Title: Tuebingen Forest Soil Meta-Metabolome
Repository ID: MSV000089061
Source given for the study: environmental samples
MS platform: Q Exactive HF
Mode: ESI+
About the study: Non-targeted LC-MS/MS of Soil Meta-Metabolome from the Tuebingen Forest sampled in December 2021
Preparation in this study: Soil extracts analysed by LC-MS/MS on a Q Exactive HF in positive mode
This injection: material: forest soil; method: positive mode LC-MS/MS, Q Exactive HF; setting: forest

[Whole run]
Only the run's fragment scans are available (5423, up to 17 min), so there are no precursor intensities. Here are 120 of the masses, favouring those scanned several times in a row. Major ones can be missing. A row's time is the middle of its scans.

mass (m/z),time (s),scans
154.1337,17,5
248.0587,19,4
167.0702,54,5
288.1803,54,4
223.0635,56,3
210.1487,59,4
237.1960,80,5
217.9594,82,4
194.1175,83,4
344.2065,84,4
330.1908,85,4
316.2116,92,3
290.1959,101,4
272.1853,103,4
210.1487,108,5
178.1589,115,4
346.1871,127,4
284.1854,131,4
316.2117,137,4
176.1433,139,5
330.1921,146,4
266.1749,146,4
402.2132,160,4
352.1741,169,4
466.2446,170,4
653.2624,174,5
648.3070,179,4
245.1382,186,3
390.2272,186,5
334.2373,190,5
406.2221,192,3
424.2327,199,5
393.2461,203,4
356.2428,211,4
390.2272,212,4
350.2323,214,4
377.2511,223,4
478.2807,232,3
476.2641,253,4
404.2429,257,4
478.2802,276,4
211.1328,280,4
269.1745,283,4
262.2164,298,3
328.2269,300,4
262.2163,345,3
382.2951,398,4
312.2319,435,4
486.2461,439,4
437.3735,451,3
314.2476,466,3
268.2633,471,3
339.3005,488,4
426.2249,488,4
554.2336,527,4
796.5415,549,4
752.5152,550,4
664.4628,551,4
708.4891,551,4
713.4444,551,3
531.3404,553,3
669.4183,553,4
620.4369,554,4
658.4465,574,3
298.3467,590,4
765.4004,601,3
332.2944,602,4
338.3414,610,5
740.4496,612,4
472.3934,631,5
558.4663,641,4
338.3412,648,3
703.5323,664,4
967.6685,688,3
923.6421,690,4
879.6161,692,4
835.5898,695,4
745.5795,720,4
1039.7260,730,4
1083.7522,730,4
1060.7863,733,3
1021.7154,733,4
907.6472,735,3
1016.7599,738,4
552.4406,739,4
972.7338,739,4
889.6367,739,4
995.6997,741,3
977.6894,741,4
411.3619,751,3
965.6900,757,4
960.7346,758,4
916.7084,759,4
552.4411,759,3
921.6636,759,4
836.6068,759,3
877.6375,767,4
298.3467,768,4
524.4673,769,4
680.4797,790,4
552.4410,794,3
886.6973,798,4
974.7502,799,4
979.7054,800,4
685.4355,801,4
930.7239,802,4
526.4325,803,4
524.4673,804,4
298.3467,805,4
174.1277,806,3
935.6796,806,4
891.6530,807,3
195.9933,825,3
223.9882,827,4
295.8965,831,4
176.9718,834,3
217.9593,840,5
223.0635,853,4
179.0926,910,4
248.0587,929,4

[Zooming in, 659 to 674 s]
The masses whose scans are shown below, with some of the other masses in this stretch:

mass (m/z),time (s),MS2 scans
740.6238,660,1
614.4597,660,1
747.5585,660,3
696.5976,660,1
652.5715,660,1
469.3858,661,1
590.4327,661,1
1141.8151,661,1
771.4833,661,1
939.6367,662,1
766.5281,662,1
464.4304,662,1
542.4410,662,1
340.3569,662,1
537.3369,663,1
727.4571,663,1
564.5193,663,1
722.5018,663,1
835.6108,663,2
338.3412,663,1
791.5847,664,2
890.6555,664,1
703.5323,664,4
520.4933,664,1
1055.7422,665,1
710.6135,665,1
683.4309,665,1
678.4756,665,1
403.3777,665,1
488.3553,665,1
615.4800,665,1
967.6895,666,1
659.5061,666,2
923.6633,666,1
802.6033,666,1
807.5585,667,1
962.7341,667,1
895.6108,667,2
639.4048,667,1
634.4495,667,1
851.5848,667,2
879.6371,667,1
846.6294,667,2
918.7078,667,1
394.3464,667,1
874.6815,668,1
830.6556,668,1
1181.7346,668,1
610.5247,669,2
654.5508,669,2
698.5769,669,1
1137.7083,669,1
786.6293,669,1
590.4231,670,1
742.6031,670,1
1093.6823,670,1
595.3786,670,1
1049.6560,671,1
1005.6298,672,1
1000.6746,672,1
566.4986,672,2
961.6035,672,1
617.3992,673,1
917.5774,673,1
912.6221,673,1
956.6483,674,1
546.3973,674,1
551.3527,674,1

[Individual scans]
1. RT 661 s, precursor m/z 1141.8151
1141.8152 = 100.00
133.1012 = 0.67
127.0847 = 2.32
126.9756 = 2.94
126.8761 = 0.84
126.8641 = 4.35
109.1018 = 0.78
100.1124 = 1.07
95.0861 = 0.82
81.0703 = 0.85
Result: Low-mass fragments fit 100.1124 C6H14N+, 95.0861 C7H11+, 81.0703 C6H9+. Formula: undetermined. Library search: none.

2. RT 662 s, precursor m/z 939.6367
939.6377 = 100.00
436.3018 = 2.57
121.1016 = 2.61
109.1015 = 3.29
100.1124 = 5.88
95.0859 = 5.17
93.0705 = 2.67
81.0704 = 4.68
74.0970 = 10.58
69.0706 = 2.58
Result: Low-mass fragments fit 109.1015 C8H13+, 100.1124 C6H14N+, 95.0859 C7H11+, 81.0704 C6H9+, 74.0970 C4H12N+. Formula: undetermined. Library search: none.

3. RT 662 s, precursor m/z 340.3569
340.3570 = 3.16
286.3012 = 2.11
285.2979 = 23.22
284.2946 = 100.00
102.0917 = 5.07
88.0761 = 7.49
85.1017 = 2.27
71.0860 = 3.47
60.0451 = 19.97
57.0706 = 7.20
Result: Precursor loses C4H8 to 284.2946. Fragments: 284.2946 C18H38NO+, 60.0451 C2H6NO+. C22H46NO+; most likely C22H45NO as [M+H]+. No structure assigned. Confidence 0.93. Likely class: Fatty Acyls.
Chance of each structure for C22H45NO [M+H]+: 0.23 N-butyloctadecanamide, CCCCCCCCCCCCCCCCCC(=O)NCCCC | 0.77 none of these

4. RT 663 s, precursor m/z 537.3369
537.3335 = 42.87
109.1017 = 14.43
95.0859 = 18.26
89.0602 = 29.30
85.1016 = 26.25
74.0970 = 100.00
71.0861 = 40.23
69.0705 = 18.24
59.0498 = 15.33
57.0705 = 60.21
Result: Low-mass fragments fit 109.1017 C8H13+, 95.0859 C7H11+, 89.0602 C4H9O2+, 85.1016 C6H13+, 74.0970 C4H12N+. Formula: undetermined. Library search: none.

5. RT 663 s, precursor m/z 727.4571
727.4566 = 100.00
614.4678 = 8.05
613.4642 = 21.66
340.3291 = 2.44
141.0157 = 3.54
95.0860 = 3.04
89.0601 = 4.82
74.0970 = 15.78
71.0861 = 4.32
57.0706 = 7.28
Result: Low-mass fragments fit 95.0860 C7H11+, 89.0601 C4H9O2+. Formula: undetermined. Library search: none.

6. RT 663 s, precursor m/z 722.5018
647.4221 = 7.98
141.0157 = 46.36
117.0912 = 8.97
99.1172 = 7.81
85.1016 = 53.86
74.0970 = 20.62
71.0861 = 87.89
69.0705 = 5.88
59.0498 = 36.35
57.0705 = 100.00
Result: Low-mass fragments fit 117.0912 C6H13O2+, 99.1172 C7H15+, 85.1016 C6H13+. Formula: undetermined. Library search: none.

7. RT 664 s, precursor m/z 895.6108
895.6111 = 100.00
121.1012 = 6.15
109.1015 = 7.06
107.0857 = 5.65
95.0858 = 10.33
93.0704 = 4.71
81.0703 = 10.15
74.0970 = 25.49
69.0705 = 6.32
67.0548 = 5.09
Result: C45H92KO14+; most likely C45H92O14 as [M+K]+. No structure assigned. Another ion of the same compound would help confirm this. Confidence 0.73.

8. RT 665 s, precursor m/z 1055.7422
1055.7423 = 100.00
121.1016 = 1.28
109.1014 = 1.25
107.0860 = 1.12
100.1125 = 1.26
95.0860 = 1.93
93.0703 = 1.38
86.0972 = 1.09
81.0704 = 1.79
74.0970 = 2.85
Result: Low-mass fragments fit 100.1125 C6H14N+, 95.0860 C7H11+, 93.0703 C7H9+, 81.0704 C6H9+, 74.0970 C4H12N+. Formula: undetermined. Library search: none.

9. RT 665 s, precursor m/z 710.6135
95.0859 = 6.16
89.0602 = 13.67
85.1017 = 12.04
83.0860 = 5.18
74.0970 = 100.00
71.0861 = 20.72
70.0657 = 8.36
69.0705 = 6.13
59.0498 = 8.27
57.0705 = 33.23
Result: Tentative composition C39H84NO9+. Confidence 0.59.

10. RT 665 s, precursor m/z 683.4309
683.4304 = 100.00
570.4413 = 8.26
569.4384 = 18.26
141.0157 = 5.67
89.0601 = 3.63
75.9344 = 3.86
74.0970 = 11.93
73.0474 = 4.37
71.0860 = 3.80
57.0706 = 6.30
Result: Low-mass fragments fit 89.0601 C4H9O2+, 71.0860 C5H11+. Formula: undetermined. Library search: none.

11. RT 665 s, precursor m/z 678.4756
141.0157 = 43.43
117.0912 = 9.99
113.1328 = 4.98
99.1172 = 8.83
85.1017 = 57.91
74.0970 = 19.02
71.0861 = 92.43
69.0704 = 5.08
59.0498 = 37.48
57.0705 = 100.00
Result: Low-mass fragments fit 117.0912 C6H13O2+, 99.1172 C7H15+, 85.1017 C6H13+, 74.0970 C4H12N+, 69.0704 C5H9+. Formula: undetermined. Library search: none.

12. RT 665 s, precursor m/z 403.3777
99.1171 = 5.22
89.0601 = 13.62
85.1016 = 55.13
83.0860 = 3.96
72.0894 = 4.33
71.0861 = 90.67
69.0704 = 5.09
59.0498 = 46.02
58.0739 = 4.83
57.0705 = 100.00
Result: The ion is C24H51O4+. Another ion of the same compound would help confirm this. Confidence 0.92.

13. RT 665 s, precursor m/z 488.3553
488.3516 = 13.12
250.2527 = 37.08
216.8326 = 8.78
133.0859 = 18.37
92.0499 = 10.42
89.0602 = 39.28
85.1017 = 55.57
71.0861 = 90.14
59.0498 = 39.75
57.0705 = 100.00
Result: Low-mass fragments fit 92.0499 C6H6N+, 89.0602 C4H9O2+, 85.1017 C6H13+. Formula: undetermined. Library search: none.

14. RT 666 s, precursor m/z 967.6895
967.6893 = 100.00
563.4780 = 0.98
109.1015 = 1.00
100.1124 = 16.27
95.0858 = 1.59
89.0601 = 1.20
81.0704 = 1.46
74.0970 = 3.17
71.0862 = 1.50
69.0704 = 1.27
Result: Low-mass fragments fit 100.1124 C6H14N+, 95.0858 C7H11+, 89.0601 C4H9O2+, 81.0704 C6H9+, 74.0970 C4H12N+. Formula: undetermined. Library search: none.

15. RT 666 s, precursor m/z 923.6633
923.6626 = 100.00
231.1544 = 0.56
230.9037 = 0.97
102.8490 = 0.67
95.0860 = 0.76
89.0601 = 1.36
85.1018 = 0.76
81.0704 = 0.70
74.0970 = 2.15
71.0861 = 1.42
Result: Low-mass fragments fit 95.0860 C7H11+, 89.0601 C4H9O2+, 81.0704 C6H9+, 74.0970 C4H12N+. Formula: undetermined. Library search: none.

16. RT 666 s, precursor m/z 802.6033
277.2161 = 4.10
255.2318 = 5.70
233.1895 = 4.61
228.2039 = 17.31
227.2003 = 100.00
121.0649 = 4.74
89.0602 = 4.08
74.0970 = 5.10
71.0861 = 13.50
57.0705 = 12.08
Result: Assigned product ions: 255.2318 C16H31O2+, 227.2003 C14H27O2+, 71.0861 C5H11+, 57.0705 C4H9+. Likely CCCCCCCCCCCC(=O)OCCOCCOCCOCCOCCOCCOCCOCCOCCOc1ccc(CCCCCCCC)cc1 or a close isomer (C44H80O11, [M+NH4]+). Confidence 0.72.

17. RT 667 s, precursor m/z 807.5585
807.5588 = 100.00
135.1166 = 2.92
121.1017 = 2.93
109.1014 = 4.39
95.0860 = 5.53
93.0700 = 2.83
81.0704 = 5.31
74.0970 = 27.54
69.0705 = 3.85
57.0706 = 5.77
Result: Appears at about the same time as scan 16, and the two masses fit one molecule, C44H80O11, as [M+NH4]+ there and [M+Na]+ here. From this scan alone: C41H84KO12+; most likely C41H84O12 as [M+K]+. No structure assigned. Confidence 0.82. Likely class: Organooxygen compounds. Another ion of the same compound would help confirm this.

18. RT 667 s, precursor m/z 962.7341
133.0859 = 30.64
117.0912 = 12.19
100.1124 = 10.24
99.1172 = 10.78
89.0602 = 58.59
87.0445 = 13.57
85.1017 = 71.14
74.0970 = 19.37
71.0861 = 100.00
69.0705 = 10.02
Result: Low-mass fragments fit 117.0912 C6H13O2+, 99.1172 C7H15+, 89.0602 C4H9O2+, 87.0445 C4H7O2+, 85.1017 C6H13+. Formula: undetermined. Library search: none.

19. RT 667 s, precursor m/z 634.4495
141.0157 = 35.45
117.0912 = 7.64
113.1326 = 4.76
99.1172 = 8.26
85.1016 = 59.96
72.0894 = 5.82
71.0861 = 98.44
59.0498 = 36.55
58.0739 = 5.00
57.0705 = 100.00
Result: Low-mass fragments fit 117.0912 C6H13O2+, 99.1172 C7H15+, 85.1016 C6H13+, 71.0861 C5H11+. Formula: undetermined. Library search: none.

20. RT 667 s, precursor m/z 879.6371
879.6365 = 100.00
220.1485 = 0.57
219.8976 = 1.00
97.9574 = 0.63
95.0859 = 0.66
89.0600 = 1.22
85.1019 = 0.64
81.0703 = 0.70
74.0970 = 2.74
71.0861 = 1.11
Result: Comes out with scan 7, and the two masses fit one molecule, C45H92O14, as [M+K]+ there and [M+Na]+ here. The ion is then C45H92NaO14+.

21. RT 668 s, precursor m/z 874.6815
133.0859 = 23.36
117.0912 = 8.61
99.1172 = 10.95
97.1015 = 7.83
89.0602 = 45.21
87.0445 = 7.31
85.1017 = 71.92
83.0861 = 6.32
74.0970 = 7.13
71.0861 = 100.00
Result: Comes out with scan 7, and together they fit one molecule, C45H92O14, as [M+K]+ there and [M+NH4]+ here. So this ion is probably C45H96NO14+.

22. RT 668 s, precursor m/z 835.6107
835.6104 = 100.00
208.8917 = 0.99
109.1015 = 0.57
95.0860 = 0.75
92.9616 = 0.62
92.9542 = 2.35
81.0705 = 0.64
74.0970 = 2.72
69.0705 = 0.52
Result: The ion is C43H88NaO13+. Another ion of the same compound would help confirm this.

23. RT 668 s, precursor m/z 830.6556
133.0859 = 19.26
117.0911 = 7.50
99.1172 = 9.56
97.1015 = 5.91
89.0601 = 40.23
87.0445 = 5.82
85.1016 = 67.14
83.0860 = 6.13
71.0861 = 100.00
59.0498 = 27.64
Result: Fragment formulas: 89.0601 C4H9O2+, 85.1016 C6H13+, 71.0861 C5H11+. C43H92NO13+; most likely C43H88O13 as [M+NH4]+. No structure assigned. Confidence 0.93. Likely class: Organooxygen compounds.
Chance of each structure for C43H88O13 [M+NH4]+: 0.17 CCCCCCCCCCCCCCOCC(C)OCC(C)OCC(C)OCC(C)OCC(C)OCCOCCOCCOCCOCCOCCOCCO (in silico) | 0.05 CCCCCCCCCCCCCOCC(C)OCC(C)OCC(C)OCC(C)OCC(C)OCC(C)OCCOCCOCCOCCOCCOCCO | 0.78 none of these

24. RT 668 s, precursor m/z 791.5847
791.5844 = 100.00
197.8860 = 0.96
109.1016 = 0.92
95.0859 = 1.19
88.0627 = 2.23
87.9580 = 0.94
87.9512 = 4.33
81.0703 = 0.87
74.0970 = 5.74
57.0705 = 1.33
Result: The ion is C41H84NaO12+. Another ion of the same compound would help confirm this.

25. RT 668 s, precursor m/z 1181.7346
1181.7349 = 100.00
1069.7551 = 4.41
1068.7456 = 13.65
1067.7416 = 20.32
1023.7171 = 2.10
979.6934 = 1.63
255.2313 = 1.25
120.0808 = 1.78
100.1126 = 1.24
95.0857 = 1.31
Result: Low-mass fragments fit 120.0808 C8H10N+, 100.1126 C6H14N+, 95.0857 C7H11+. Formula: undetermined. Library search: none.

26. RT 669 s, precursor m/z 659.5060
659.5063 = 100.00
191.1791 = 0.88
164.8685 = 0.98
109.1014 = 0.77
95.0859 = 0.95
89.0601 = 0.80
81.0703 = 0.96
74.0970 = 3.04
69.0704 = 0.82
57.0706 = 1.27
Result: C35H72NaO9+; most likely C35H72O9 as [M+Na]+. No structure assigned. Another ion of the same compound would help confirm this. Confidence 0.77.

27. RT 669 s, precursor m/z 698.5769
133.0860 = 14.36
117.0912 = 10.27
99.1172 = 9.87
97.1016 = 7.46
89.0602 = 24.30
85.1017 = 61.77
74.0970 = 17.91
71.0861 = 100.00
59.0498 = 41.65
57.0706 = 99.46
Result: Tentatively CCCCCCCCCCCCCCOCC(C)OCC(C)OCC(C)OCC(C)OCC(C)OCCOCCOCCOCCO or a related isomer (C37H76O10, [M+NH4]+). Confidence 0.52. Likely class: Organooxygen compounds.

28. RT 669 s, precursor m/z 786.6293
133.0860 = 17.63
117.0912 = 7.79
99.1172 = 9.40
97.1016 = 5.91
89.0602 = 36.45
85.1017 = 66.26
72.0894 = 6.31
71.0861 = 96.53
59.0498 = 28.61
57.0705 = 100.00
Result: Assigned product ions: 85.1017 C6H13+, 71.0861 C5H11+, 57.0705 C4H9+. C41H88NO12+; most likely C41H84O12 as [M+NH4]+. No structure assigned. Confidence 0.92. Likely class: Organooxygen compounds.
Chance of each structure for C41H84O12 [M+NH4]+: 0.09 CCCCCCCCCCCCOCC(C)OCC(C)OCC(C)OCC(C)OCC(C)OCC(C)OCC(C)OCCOCCOCCOCCO (in silico) | 0.07 CCCCCCCCCCCCCCOCC(C)OCC(C)OCC(C)OCC(C)OCC(C)OCCOCCOCCOCCOCCOCCO | 0.07 CCCCCCCCCCCCCOCC(C)OCC(C)OCC(C)OCC(C)OCC(C)OCC(C)OCCOCCOCCOCCOCCO | 0.77 none of these

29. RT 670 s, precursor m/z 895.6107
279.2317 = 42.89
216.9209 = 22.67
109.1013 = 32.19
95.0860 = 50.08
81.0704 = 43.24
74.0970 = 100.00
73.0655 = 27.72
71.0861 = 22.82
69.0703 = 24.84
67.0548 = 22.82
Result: C45H92KO14+; most likely C45H92O14 as [M+K]+. No structure assigned. Another ion of the same compound would help confirm this. Confidence 0.72.

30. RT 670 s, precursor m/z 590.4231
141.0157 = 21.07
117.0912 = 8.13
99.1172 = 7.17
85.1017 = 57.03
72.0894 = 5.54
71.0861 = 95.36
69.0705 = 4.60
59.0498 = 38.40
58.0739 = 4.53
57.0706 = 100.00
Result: Low-mass fragments fit 117.0912 C6H13O2+, 99.1172 C7H15+, 85.1017 C6H13+. Formula: undetermined. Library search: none.

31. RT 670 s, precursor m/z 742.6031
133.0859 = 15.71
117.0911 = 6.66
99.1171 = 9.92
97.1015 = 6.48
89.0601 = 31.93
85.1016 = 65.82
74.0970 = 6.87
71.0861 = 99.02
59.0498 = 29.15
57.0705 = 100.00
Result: Peaks explained: 117.0911 C6H13O2+, 99.1171 C7H15+, 85.1016 C6H13+, 71.0861 C5H11+, 59.0498 C3H7O+, 57.0705 C4H9+. C39H84NO11+; most likely C39H80O11 as [M+NH4]+. No structure assigned. Confidence 0.86. Likely class: Organooxygen compounds.
Chance of each structure for C39H80O11 [M+NH4]+: 0.05 CCCCCCCCCCCCOCCOCCOCCOCCOCCOCCOCCOCCOCCOCCOCCCCCCC | 0.05 CCCCCCCCCCCCOCCOCCOCCOCC(C)OCC(C)OCC(C)OCC(C)OCC(C)OCC(C)OCC(C)O (in silico) | 0.03 CCCCCCCCCCCCOCC(C)OCC(C)OCC(C)OCC(C)OCC(C)OCC(C)OCC(C)OCCOCCOCCO (in silico) | 0.87 none of these

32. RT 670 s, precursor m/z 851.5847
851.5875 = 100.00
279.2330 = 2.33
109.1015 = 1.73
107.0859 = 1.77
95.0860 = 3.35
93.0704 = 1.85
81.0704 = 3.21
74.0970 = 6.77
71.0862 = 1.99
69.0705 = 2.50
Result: Comes out with scan 23, and the two masses fit one molecule, C43H88O13, as [M+NH4]+ there and [M+K]+ here. That would make the ion C43H88KO13+.

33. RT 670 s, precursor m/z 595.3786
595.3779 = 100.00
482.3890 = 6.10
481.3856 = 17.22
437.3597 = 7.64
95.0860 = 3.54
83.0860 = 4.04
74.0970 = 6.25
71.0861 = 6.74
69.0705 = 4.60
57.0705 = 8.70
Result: Low-mass fragments fit 95.0860 C7H11+, 83.0860 C6H11+, 74.0970 C4H12N+. Formula: undetermined. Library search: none.

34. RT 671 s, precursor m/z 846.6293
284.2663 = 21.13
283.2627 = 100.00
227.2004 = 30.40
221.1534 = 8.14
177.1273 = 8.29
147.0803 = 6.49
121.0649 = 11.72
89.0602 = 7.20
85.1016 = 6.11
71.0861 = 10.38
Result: Tentatively CCCCCCCCCCCC(=O)OCCOCCOCCOCCOCCOCCOCCOCCOCCOCCOc1ccc(CCCCCCCC)cc1 or a related isomer (C46H84O12, [M+NH4]+). A better scan would help confirm this. Confidence 0.66.

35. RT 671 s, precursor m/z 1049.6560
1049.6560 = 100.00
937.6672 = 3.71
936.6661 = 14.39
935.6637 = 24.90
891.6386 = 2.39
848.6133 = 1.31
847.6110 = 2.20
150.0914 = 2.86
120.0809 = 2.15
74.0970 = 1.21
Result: Low-mass fragments fit 150.0914 C9H12NO+, 120.0809 C8H10N+. Formula: undetermined. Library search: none.

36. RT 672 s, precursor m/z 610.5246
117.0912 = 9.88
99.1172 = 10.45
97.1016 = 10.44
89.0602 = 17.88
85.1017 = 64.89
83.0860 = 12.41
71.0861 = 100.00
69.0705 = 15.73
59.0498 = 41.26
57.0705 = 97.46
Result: C33H72NO8+; most likely C33H68O8 as [M+NH4]+. No structure assigned. Confidence 0.92. Likely class: Organooxygen compounds.
Chance of each structure for C33H68O8 [M+NH4]+: 0.09 CCCCCCCCCCCCOCC(C)OCC(C)OCC(C)OCC(C)OCC(C)OCC(C)OCC(C)O (in silico) | 0.05 CCCCCCCCCCCCCCCOCC(C)OCC(C)OCC(C)OCC(C)OCCOCCOCCO | 0.86 none of these

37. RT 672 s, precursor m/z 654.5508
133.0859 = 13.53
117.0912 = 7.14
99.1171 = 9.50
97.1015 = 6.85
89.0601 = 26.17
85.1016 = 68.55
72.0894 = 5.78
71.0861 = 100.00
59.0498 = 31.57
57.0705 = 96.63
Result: Comes out with scan 26, and together they fit one molecule, C35H72O9, as [M+Na]+ there and [M+NH4]+ here. So this ion is probably C35H76NO9+.

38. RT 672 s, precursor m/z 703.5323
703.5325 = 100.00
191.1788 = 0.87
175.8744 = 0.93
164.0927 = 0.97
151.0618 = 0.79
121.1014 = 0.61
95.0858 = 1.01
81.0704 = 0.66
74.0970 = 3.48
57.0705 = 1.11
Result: Appears at about the same time as scan 27, and the two masses fit one molecule, C37H76O10, as [M+NH4]+ there and [M+Na]+ here. That would make the ion C37H76NaO10+.

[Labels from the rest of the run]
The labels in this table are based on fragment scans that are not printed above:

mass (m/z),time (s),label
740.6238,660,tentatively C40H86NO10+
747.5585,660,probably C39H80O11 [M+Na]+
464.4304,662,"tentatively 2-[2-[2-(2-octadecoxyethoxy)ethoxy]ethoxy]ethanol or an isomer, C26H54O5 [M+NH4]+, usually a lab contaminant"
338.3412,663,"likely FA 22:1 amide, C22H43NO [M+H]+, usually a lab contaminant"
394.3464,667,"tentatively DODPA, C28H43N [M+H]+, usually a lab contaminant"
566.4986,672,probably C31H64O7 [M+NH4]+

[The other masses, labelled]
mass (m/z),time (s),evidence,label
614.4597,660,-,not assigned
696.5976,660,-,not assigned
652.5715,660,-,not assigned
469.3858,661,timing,"probably [M+Na]+ of the molecule that gives 464.4304 (C26H54O5), usually a lab contaminant"
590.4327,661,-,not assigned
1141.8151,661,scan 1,not assigned
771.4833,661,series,"probably an ethoxylated polymer, in a series 44.026 Da apart in neutral mass"
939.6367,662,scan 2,not assigned
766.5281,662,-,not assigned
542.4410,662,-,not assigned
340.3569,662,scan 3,probably C22H45NO [M+H]+
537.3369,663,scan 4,not assigned
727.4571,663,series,"probably an ethoxylated polymer, in a series 44.026 Da apart in neutral mass"
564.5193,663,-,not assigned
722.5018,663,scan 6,not assigned
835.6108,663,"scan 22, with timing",probably [M+Na]+ of the molecule that gives 830.6556 (C43H88O13)
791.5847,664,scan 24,probably C41H84NaO12+
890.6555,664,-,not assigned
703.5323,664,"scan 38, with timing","probably [M+Na]+ of the molecule that gives 698.5769 (C37H76O10), usually a lab contaminant"
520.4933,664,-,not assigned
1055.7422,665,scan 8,not assigned
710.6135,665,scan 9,tentatively C39H84NO9+
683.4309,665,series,"probably an ethoxylated polymer, in a series 44.026 Da apart in neutral mass"
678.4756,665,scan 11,not assigned
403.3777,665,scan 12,probably C24H51O4+
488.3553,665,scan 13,not assigned
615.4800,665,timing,probably [M+Na]+ of the molecule that gives 610.5247 (C33H68O8)
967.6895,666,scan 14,not assigned
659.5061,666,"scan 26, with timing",probably [M+Na]+ of the molecule that gives 654.5508 (C35H72O9)
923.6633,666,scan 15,not assigned
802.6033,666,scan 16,"likely CCCCCCCCCCCC(=O)OCCOCCOCCOCCOCCOCCOCCOCCOCCOc1ccc(CCCCCCCC)cc1 or an isomer, C44H80O11 [M+NH4]+, usually a lab contaminant"
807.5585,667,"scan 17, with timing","probably C41H84O12 [M+K]+, though it may just be [M+Na]+ of the molecule that gives 802.6033 (C44H80O11), usually a lab contaminant"
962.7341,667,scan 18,not assigned
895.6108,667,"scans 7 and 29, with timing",probably [M+K]+ of the molecule that gives 874.6815 (C45H92O14)
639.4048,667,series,"probably an ethoxylated polymer, in a series 44.026 Da apart in neutral mass"
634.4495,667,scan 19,not assigned
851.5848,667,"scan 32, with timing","probably C43H88O13 [M+K]+, though it may just be [M+Na]+ of the molecule that gives 846.6294 (C46H84O12), usually a lab contaminant"
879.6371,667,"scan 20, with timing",probably [M+Na]+ of the molecule that gives 874.6815 (C45H92O14)
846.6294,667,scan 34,"tentatively CCCCCCCCCCCC(=O)OCCOCCOCCOCCOCCOCCOCCOCCOCCOCCOc1ccc(CCCCCCCC)cc1 or an isomer, C46H84O12 [M+NH4]+, usually a lab contaminant"
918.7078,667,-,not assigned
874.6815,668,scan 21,probably C45H92O14 [M+NH4]+
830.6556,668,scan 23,probably C43H88O13 [M+NH4]+
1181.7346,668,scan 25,not assigned
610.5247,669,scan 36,probably C33H68O8 [M+NH4]+
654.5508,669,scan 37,probably C35H72O9 [M+NH4]+
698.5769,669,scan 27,"tentatively CCCCCCCCCCCCCCOCC(C)OCC(C)OCC(C)OCC(C)OCC(C)OCCOCCOCCOCCO or an isomer, C37H76O10 [M+NH4]+, usually a lab contaminant"
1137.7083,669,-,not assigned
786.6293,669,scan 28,probably C41H84O12 [M+NH4]+
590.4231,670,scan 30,not assigned
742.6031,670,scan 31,probably C39H80O11 [M+NH4]+
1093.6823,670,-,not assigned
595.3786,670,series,"probably an ethoxylated polymer, in a series 44.026 Da apart in neutral mass"
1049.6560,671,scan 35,not assigned
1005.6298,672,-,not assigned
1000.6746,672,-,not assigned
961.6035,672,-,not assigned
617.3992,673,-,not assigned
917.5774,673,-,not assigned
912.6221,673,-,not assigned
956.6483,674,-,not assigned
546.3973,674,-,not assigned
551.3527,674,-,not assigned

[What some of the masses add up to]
- At 662 s, 2 masses probably come from one molecule, tentatively 2-[2-[2-(2-octadecoxyethoxy)ethoxy]ethoxy]ethanol or an isomer (C26H54O5), usually a lab contaminant: 464.4304 [M+NH4]+ and 469.3858 [M+Na]+.
- At 668 s, 3 masses probably come from one molecule, C45H92O14: 874.6815 [M+NH4]+, 879.6371 [M+Na]+ and 895.6108 [M+K]+.
- At 668 s, 2 masses probably come from one molecule, C43H88O13: 830.6556 [M+NH4]+ and 835.6108 [M+Na]+.
- At 669 s, 2 masses probably come from one molecule, C33H68O8: 610.5247 [M+NH4]+ and 615.4800 [M+Na]+.
- At 669 s, 2 masses probably come from one molecule, C35H72O9: 654.5508 [M+NH4]+ and 659.5061 [M+Na]+.
- At 669 s, 2 masses probably come from one molecule, tentatively CCCCCCCCCCCCCCOCC(C)OCC(C)OCC(C)OCC(C)OCC(C)OCCOCCOCCOCCO or an isomer (C37H76O10), usually a lab contaminant: 698.5769 [M+NH4]+ and 703.5323 [M+Na]+.